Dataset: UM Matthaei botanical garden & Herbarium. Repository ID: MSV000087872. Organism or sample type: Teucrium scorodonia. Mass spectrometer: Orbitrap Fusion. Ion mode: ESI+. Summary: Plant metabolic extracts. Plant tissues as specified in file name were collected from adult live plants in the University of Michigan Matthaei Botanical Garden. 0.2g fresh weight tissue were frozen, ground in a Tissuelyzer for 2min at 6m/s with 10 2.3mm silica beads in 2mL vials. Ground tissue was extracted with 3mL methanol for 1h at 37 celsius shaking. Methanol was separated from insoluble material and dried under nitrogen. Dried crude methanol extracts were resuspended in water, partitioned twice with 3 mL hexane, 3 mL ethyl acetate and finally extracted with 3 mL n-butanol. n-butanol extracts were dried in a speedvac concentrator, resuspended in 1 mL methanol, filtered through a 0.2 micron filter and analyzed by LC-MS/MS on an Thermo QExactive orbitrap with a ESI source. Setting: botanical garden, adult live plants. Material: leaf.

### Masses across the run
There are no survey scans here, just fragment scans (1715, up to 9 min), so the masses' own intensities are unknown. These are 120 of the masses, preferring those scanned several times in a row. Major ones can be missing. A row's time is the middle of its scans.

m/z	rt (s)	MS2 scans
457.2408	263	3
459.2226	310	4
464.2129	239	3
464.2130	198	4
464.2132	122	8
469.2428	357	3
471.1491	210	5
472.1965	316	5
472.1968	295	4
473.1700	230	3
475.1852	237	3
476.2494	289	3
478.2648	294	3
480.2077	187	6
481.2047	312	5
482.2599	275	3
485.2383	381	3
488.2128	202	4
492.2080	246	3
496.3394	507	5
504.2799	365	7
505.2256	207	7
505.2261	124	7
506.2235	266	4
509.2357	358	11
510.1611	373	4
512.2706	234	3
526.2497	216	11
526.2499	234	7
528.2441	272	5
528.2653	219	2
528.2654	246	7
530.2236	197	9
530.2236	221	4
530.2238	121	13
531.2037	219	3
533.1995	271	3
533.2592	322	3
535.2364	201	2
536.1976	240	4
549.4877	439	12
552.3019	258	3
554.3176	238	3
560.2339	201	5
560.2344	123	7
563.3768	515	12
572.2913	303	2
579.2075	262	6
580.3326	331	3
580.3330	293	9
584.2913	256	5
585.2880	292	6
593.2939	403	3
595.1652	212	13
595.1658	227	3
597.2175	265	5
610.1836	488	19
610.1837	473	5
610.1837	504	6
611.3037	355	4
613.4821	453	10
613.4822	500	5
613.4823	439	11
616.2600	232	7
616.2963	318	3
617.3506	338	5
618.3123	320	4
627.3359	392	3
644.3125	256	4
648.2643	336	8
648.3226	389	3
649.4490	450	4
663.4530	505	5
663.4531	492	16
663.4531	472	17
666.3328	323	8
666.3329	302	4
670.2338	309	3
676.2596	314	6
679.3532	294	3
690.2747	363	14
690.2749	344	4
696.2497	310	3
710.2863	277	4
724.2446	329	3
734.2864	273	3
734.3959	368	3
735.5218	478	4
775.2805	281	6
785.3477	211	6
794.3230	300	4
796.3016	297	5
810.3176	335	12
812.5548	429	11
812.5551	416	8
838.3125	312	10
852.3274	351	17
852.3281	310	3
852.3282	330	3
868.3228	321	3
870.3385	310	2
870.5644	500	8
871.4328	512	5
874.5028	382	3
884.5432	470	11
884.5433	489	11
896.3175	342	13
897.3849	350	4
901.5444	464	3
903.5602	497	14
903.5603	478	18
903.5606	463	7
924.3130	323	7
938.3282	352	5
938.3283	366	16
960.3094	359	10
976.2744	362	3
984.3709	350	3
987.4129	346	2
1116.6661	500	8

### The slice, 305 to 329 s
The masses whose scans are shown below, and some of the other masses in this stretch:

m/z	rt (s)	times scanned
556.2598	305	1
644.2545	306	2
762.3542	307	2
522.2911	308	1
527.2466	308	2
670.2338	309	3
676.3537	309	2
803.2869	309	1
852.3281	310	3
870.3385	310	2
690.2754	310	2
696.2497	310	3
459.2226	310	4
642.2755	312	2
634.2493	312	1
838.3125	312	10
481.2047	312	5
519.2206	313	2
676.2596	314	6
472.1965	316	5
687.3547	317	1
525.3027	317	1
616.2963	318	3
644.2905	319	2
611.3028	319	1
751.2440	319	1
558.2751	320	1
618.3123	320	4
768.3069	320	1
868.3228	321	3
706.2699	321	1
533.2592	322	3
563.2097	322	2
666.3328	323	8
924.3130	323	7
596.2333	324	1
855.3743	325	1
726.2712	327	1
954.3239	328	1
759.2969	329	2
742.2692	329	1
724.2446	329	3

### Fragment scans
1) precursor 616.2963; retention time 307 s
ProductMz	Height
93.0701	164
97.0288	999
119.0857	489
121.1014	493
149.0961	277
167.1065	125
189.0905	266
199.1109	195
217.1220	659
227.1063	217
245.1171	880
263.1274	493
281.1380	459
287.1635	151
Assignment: Likely formula C29H42O13 ([M+NH4]+, ion C29H46NO13+). Estimated probability 0.97.
Peaks: 93.0701 C7H9+; 97.0288 C5H5O2+; 119.0857 C9H11+; 121.1014 C9H13+; 149.0961 C10H13O+; 167.1065 C10H15O2+; 189.0905 C12H13O2+; 217.1220 C14H17O2+; 227.1063 C15H15O2+; 245.1171 C15H17O3+; 263.1274 C15H19O4+; 281.1380 C15H21O5+; 287.1635 C18H23O3+

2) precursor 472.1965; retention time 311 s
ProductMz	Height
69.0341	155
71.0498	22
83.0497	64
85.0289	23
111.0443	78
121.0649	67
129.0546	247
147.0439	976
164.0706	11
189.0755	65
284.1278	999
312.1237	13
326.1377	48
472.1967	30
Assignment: Likely formula C25H29NO8 ([M+H]+, ion C25H30NO8+). Estimated probability 0.99.
Peaks: 69.0341 C4H5O+; 83.0497 C5H7O+; 111.0443 C6H7O2+; 121.0649 C8H9O+; 129.0546 C6H9O3+; 147.0439 C9H7O2+; 189.0755 C8H13O5+; 284.1278 C17H18NO3+ (loss of C8H12O5); 326.1377 C19H20NO4+ (loss of C6H10O4); 472.1967 C25H30NO8+ (precursor)

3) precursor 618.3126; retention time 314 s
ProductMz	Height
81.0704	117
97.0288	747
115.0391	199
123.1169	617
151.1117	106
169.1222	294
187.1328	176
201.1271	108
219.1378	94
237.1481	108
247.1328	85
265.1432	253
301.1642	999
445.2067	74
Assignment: Ranked ion formulas (unconfirmed): C29H48NO13+ 0.73. If right, neutral C29H44O13, [M+NH4]+. Assuming C29H48NO13+: assigned product ions: 445.2067 C21H33O10+, 301.1642 C15H25O6+, 265.1432 C15H21O4+, 247.1328 C15H19O3+, 237.1481 C14H21O3+, 219.1378 C14H19O2+, 201.1271 C14H17O+, 187.1328 C10H19O3+, 169.1222 C10H17O2+, 151.1117 C10H15O+, 123.1169 C9H15+, 115.0391 C5H7O3+, 97.0288 C5H5O2+, 81.0704 C6H9+.

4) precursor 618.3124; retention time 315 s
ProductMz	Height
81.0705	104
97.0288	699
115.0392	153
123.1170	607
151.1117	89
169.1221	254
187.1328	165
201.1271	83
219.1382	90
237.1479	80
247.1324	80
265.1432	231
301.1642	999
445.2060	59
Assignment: Ranked ion formulas (unconfirmed): C29H48NO13+ 0.74. If right, neutral C29H44O13, [M+NH4]+. Assuming C29H48NO13+: fragments: 445.2060 C21H33O10+, 301.1642 C15H25O6+, 265.1432 C15H21O4+, 247.1324 C15H19O3+, 237.1479 C14H21O3+, 219.1382 C14H19O2+, 201.1271 C14H17O+, 187.1328 C10H19O3+, 169.1221 C10H17O2+, 151.1117 C10H15O+, 123.1170 C9H15+, 115.0392 C5H7O3+, 97.0288 C5H5O2+, 81.0705 C6H9+.

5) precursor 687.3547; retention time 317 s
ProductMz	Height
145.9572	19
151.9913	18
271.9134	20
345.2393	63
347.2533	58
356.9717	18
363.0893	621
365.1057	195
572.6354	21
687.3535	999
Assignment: Tentative composition C32H56NaO14+. Estimated probability 0.77.
Peaks: 345.2393 C20H34NaO3+; 363.0893 C12H20NaO11+; 365.1057 C12H22NaO11+; 687.3535 C32H56NaO14+ (precursor)

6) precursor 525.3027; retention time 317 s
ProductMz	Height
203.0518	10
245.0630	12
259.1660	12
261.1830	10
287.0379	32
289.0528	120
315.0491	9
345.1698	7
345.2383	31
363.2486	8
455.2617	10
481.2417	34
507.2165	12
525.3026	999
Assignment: Likely formula C26H46O9 ([M+Na]+, ion C26H46NaO9+). Estimated probability 0.77.
Peaks: 245.0630 C8H14NaO7+; 259.1660 C15H24NaO2+; 261.1830 C15H26NaO2+; 287.0379 C9H12NaO9+; 289.0528 C9H14NaO9+; 455.2617 C22H40NaO8+ (loss of C4H6O); 481.2417 C23H38NaO9+ (loss of C3H8); 525.3026 C26H46NaO9+ (precursor)

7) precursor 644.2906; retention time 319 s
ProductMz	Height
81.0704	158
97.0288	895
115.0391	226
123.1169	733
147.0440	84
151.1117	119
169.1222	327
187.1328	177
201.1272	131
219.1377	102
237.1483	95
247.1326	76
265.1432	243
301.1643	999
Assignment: Likely formula C30H42O14 ([M+NH4]+, ion C30H46NO14+). Estimated probability 0.98.
Peaks: 81.0704 C6H9+; 97.0288 C5H5O2+; 115.0391 C5H7O3+; 123.1169 C9H15+; 147.0440 C9H7O2+; 151.1117 C10H15O+; 169.1222 C10H17O2+; 187.1328 C10H19O3+; 201.1272 C14H17O+; 219.1377 C14H19O2+; 237.1483 C14H21O3+; 247.1326 C15H19O3+; 265.1432 C15H21O4+; 301.1643 C15H25O6+

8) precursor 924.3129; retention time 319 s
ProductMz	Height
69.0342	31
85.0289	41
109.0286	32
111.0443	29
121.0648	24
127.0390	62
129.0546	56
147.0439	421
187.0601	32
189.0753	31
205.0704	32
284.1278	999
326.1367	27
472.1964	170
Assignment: Tentative composition C42H54NO22+. Estimated probability 0.74.
Peaks: 85.0289 C4H5O2+; 129.0546 C6H9O3+; 147.0439 C9H7O2+; 284.1278 C17H18NO3+; 472.1964 C25H30NO8+

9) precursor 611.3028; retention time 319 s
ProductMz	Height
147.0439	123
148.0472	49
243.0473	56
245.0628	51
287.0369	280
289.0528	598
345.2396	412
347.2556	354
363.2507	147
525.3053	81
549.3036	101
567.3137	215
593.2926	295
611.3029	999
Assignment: Likely formula C29H48O12 ([M+Na]+, ion C29H48NaO12+). Estimated probability 0.96.
Peaks: 147.0439 C9H7O2+; 243.0473 C8H12NaO7+; 245.0628 C8H14NaO7+; 287.0369 C9H12NaO9+; 289.0528 C9H14NaO9+; 345.2396 C20H34NaO3+; 347.2556 C20H36NaO3+; 363.2507 C20H36NaO4+; 525.3053 C26H46NaO9+ (loss of C3H2O3); 549.3036 C28H46NaO9+ (loss of CH2O3); 567.3137 C28H48NaO10+ (loss of CO2); 593.2926 C29H46NaO11+ (loss of H2O); 611.3029 C29H48NaO12+ (precursor)

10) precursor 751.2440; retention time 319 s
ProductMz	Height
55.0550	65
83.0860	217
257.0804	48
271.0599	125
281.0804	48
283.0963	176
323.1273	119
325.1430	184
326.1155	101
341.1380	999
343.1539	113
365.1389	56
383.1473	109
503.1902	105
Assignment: Ranked ion formulas (unconfirmed): C35H43O18+ 0.82; C28H48O21P+ 0.10. If right, neutral C35H42O18, [M+H]+. Assuming C35H43O18+: assigned product ions: 503.1902 C26H31O10+, 365.1389 C22H21O5+, 343.1539 C20H23O5+, 341.1380 C20H21O5+, 325.1430 C20H21O4+, 323.1273 C20H19O4+, 283.0963 C17H15O4+, 281.0804 C17H13O4+, 271.0599 C15H11O5+, 257.0804 C15H13O4+, 83.0860 C6H11+, 55.0550 C4H7+.

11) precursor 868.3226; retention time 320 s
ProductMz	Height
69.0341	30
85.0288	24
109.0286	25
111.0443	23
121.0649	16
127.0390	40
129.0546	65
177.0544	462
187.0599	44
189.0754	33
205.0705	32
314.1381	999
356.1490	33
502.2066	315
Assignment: Likely formula C40H53NO20 ([M+H]+, ion C40H54NO20+). Estimated probability 0.86.
Peaks: 129.0546 C6H9O3+; 177.0544 C10H9O3+; 187.0599 C8H11O5+; 314.1381 C18H20NO4+; 502.2066 C26H32NO9+

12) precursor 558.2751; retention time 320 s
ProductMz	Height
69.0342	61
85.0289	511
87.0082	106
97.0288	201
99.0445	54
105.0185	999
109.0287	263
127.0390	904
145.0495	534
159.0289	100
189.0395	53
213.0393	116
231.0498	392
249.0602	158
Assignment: Likely formula C23H40O14 ([M+NH4]+, ion C23H44NO14+). Estimated probability 0.98.
Peaks: 69.0342 C4H5O+; 85.0289 C4H5O2+; 87.0082 C3H3O3+; 97.0288 C5H5O2+; 99.0445 C5H7O2+; 105.0185 C3H5O4+; 109.0287 C6H5O2+; 145.0495 C6H9O4+; 159.0289 C6H7O5+; 189.0395 C7H9O6+; 213.0393 C9H9O6+; 231.0498 C9H11O7+; 249.0602 C9H13O8+

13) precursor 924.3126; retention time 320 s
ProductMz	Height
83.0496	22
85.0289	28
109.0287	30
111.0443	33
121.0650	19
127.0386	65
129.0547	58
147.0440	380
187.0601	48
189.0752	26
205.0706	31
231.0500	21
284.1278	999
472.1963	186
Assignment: Tentative composition C42H54NO22+. Estimated probability 0.74.
Peaks: 129.0547 C6H9O3+; 147.0440 C9H7O2+; 187.0601 C8H11O5+; 284.1278 C17H18NO3+; 472.1963 C25H30NO8+

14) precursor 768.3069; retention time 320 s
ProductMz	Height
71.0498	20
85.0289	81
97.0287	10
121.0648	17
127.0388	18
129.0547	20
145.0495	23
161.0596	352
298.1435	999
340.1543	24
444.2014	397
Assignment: Likely formula C36H49NO17 ([M+H]+, ion C36H50NO17+). Estimated probability 0.99.
Peaks: 85.0289 C4H5O2+; 161.0596 C10H9O2+; 298.1435 C18H20NO3+; 444.2014 C24H30NO7+

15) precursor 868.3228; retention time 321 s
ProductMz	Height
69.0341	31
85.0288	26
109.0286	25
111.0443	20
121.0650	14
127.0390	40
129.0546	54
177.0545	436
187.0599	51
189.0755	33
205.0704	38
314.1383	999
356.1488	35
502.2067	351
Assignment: Likely formula C40H53NO20 ([M+H]+, ion C40H54NO20+). Estimated probability 0.86.
Peaks: 129.0546 C6H9O3+; 177.0545 C10H9O3+; 187.0599 C8H11O5+; 314.1383 C18H20NO4+; 502.2067 C26H32NO9+

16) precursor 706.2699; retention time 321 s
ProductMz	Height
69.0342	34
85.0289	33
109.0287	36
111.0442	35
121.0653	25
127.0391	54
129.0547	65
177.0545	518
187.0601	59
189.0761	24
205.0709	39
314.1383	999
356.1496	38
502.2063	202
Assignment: Likely formula C34H43NO15 ([M+H]+, ion C34H44NO15+). Estimated probability 0.99.
Peaks: 129.0547 C6H9O3+; 177.0545 C10H9O3+; 187.0601 C8H11O5+; 314.1383 C18H20NO4+; 502.2063 C26H32NO9+

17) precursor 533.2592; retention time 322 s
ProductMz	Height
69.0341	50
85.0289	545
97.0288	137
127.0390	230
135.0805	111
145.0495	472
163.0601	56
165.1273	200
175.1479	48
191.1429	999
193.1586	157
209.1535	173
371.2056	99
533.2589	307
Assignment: The ion is C25H41O12+. Estimated probability 0.98.
Peaks: 69.0341 C4H5O+; 85.0289 C4H5O2+; 97.0288 C5H5O2+; 135.0805 C9H11O+; 145.0495 C6H9O4+; 163.0601 C6H11O5+; 165.1273 C11H17O+; 175.1479 C13H19+; 191.1429 C13H19O+; 193.1586 C13H21O+; 209.1535 C13H21O2+; 371.2056 C19H31O7+ (loss of C6H10O5); 533.2589 C25H41O12+ (precursor)

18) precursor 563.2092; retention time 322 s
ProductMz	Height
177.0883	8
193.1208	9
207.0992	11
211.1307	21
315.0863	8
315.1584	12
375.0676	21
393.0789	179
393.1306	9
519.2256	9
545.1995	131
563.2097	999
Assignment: Likely formula C26H36O12 ([M+Na]+, ion C26H36NaO12+). Estimated probability 0.73.
Peaks: 177.0883 C9H14NaO2+; 193.1208 C10H18NaO2+; 207.0992 C10H16NaO3+; 211.1307 C10H20NaO3+; 315.0863 C17H15O6+; 375.0676 C16H16NaO9+ (loss of C10H20O3); 393.0789 C16H18NaO10+ (loss of C10H18O2); 545.1995 C26H34NaO11+ (loss of H2O); 563.2097 C26H36NaO12+ (precursor)

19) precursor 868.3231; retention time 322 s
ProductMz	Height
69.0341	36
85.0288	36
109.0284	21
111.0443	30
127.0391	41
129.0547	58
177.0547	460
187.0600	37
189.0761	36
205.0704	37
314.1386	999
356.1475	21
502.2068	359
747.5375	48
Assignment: Likely formula C40H53NO20 ([M+H]+, ion C40H54NO20+). Estimated probability 0.86.
Peaks: 129.0547 C6H9O3+; 177.0547 C10H9O3+; 314.1386 C18H20NO4+; 502.2068 C26H32NO9+

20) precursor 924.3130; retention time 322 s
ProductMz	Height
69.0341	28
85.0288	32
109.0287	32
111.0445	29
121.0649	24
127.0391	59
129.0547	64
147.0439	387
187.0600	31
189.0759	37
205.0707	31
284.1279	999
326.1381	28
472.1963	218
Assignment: Tentative composition C42H54NO22+. Estimated probability 0.74.
Peaks: 129.0547 C6H9O3+; 147.0439 C9H7O2+; 284.1279 C17H18NO3+; 472.1963 C25H30NO8+

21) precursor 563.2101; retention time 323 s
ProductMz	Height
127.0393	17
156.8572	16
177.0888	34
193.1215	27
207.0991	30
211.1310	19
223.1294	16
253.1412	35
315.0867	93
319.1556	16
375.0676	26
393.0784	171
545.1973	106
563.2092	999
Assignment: Likely formula C26H36O12 ([M+Na]+, ion C26H36NaO12+). Estimated probability 0.70.
Peaks: 177.0888 C9H14NaO2+; 207.0991 C10H16NaO3+; 211.1310 C10H20NaO3+; 253.1412 C12H22NaO4+; 315.0867 C17H15O6+; 319.1556 C18H23O5+; 375.0676 C16H16NaO9+ (loss of C10H20O3); 393.0784 C16H18NaO10+ (loss of C10H18O2); 563.2092 C26H36NaO12+ (precursor)

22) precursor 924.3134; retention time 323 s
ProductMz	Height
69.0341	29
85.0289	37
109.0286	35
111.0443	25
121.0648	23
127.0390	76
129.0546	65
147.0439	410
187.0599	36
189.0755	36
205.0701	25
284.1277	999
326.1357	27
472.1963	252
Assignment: Tentative composition C42H54NO22+. Estimated probability 0.74.
Peaks: 129.0546 C6H9O3+; 147.0439 C9H7O2+; 284.1277 C17H18NO3+; 472.1963 C25H30NO8+

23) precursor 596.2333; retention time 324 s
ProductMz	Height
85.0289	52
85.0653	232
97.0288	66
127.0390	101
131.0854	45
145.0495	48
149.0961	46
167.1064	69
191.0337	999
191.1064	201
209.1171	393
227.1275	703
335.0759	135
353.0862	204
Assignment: Likely formula C28H34O13 ([M+NH4]+, ion C28H38NO13+). Estimated probability 0.99. Class: Fatty Acyls.
Peaks: 85.0289 C4H5O2+; 85.0653 C5H9O+; 97.0288 C5H5O2+; 131.0854 C10H11+; 145.0495 C6H9O4+; 149.0961 C10H13O+; 167.1064 C10H15O2+; 191.0337 C10H7O4+; 191.1064 C12H15O2+; 209.1171 C12H17O3+; 227.1275 C12H19O4+; 335.0759 C16H15O8+; 353.0862 C16H17O9+

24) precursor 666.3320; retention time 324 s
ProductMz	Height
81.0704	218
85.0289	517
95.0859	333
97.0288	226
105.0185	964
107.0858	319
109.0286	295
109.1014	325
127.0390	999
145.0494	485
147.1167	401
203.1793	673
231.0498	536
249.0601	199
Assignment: Likely formula C30H48O15 ([M+NH4]+, ion C30H52NO15+). A better scan would help confirm this. Estimated probability 0.91.
Peaks: 81.0704 C6H9+; 85.0289 C4H5O2+; 95.0859 C7H11+; 97.0288 C5H5O2+; 105.0185 C3H5O4+; 107.0858 C8H11+; 109.0286 C6H5O2+; 109.1014 C8H13+; 145.0494 C6H9O4+; 147.1167 C11H15+; 203.1793 C15H23+; 231.0498 C9H11O7+; 249.0601 C9H13O8+

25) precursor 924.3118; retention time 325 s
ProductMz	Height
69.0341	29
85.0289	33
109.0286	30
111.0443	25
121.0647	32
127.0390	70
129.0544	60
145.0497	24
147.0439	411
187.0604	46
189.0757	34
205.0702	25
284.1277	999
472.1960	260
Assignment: Tentative composition C42H54NO22+. Estimated probability 0.74.
Peaks: 129.0544 C6H9O3+; 147.0439 C9H7O2+; 187.0604 C8H11O5+; 284.1277 C17H18NO3+; 472.1960 C25H30NO8+

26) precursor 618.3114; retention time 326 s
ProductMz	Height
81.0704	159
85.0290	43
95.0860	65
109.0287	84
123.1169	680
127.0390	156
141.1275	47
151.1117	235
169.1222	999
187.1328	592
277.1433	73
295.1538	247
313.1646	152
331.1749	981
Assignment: Likely formula C29H44O13 ([M+NH4]+, ion C29H48NO13+). Estimated probability 0.85.
Peaks: 81.0704 C6H9+; 85.0290 C4H5O2+; 95.0860 C7H11+; 109.0287 C6H5O2+; 123.1169 C9H15+; 141.1275 C9H17O+; 151.1117 C10H15O+; 169.1222 C10H17O2+; 187.1328 C10H19O3+; 277.1433 C16H21O4+; 295.1538 C16H23O5+; 313.1646 C16H25O6+; 331.1749 C16H27O7+

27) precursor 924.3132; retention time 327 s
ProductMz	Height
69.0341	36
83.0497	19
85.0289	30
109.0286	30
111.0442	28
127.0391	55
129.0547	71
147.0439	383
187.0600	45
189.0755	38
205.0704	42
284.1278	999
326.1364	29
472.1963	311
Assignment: Tentative composition C42H54NO22+. Estimated probability 0.74.
Peaks: 129.0547 C6H9O3+; 147.0439 C9H7O2+; 187.0600 C8H11O5+; 205.0704 C8H13O6+; 284.1278 C17H18NO3+; 472.1963 C25H30NO8+

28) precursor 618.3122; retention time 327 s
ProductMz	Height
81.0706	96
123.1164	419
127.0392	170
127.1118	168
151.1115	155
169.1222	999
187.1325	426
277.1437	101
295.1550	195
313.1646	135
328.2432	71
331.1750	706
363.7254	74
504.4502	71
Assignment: Likely formula C29H44O13 ([M+NH4]+, ion C29H48NO13+). Estimated probability 0.86.
Peaks: 81.0706 C6H9+; 123.1164 C9H15+; 127.1118 C8H15O+; 151.1115 C10H15O+; 169.1222 C10H17O2+; 187.1325 C10H19O3+; 277.1437 C16H21O4+; 295.1550 C16H23O5+; 313.1646 C16H25O6+; 331.1750 C16H27O7+

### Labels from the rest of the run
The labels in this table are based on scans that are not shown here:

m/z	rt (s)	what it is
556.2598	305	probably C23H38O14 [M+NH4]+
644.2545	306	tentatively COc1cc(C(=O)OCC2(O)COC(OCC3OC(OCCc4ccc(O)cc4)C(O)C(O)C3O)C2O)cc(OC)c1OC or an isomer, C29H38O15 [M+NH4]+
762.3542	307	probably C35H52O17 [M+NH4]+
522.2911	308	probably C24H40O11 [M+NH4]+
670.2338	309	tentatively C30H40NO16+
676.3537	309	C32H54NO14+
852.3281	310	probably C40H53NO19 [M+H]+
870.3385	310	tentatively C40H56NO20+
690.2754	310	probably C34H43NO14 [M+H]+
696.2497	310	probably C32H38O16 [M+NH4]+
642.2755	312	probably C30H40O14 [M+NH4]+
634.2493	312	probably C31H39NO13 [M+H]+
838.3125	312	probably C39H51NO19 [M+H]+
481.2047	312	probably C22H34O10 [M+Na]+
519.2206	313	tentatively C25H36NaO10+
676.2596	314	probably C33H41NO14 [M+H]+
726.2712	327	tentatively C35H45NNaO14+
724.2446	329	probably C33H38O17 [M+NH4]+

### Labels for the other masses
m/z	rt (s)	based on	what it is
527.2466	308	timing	probably [M+Na]+ of the molecule that gives 522.2911 (C24H40O11)
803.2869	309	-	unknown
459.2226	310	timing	probably [M+H]+ of the molecule that gives 481.2047 (C22H34O10)
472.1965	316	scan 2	probably C25H29NO8 [M+H]+
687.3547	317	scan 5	tentatively C32H56NaO14+
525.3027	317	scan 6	probably C26H46O9 [M+Na]+
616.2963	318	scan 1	probably C29H42O13 [M+NH4]+
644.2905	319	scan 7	probably C30H42O14 [M+NH4]+
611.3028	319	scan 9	probably C29H48O12 [M+Na]+
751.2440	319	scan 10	unknown
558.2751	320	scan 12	probably C23H40O14 [M+NH4]+
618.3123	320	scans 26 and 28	probably C29H44O13 [M+NH4]+
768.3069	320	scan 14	probably C36H49NO17 [M+H]+
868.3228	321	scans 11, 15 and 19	probably C40H53NO20 [M+H]+
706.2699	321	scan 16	probably C34H43NO15 [M+H]+
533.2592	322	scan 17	C25H41O12+
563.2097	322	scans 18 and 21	probably C26H36O12 [M+Na]+
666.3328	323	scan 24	probably C30H48O15 [M+NH4]+
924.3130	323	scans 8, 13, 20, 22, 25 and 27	tentatively C42H54NO22+
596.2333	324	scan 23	probably C28H34O13 [M+NH4]+
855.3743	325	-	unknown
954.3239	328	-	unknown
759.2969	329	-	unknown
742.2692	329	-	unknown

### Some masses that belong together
- At 308 s, 2 masses probably come from one molecule, C24H40O11: 522.2911 [M+NH4]+ and 527.2466 [M+Na]+.
- At 312 s, 2 masses probably come from one molecule, C22H34O10: 481.2047 [M+Na]+ and 459.2226 [M+H]+.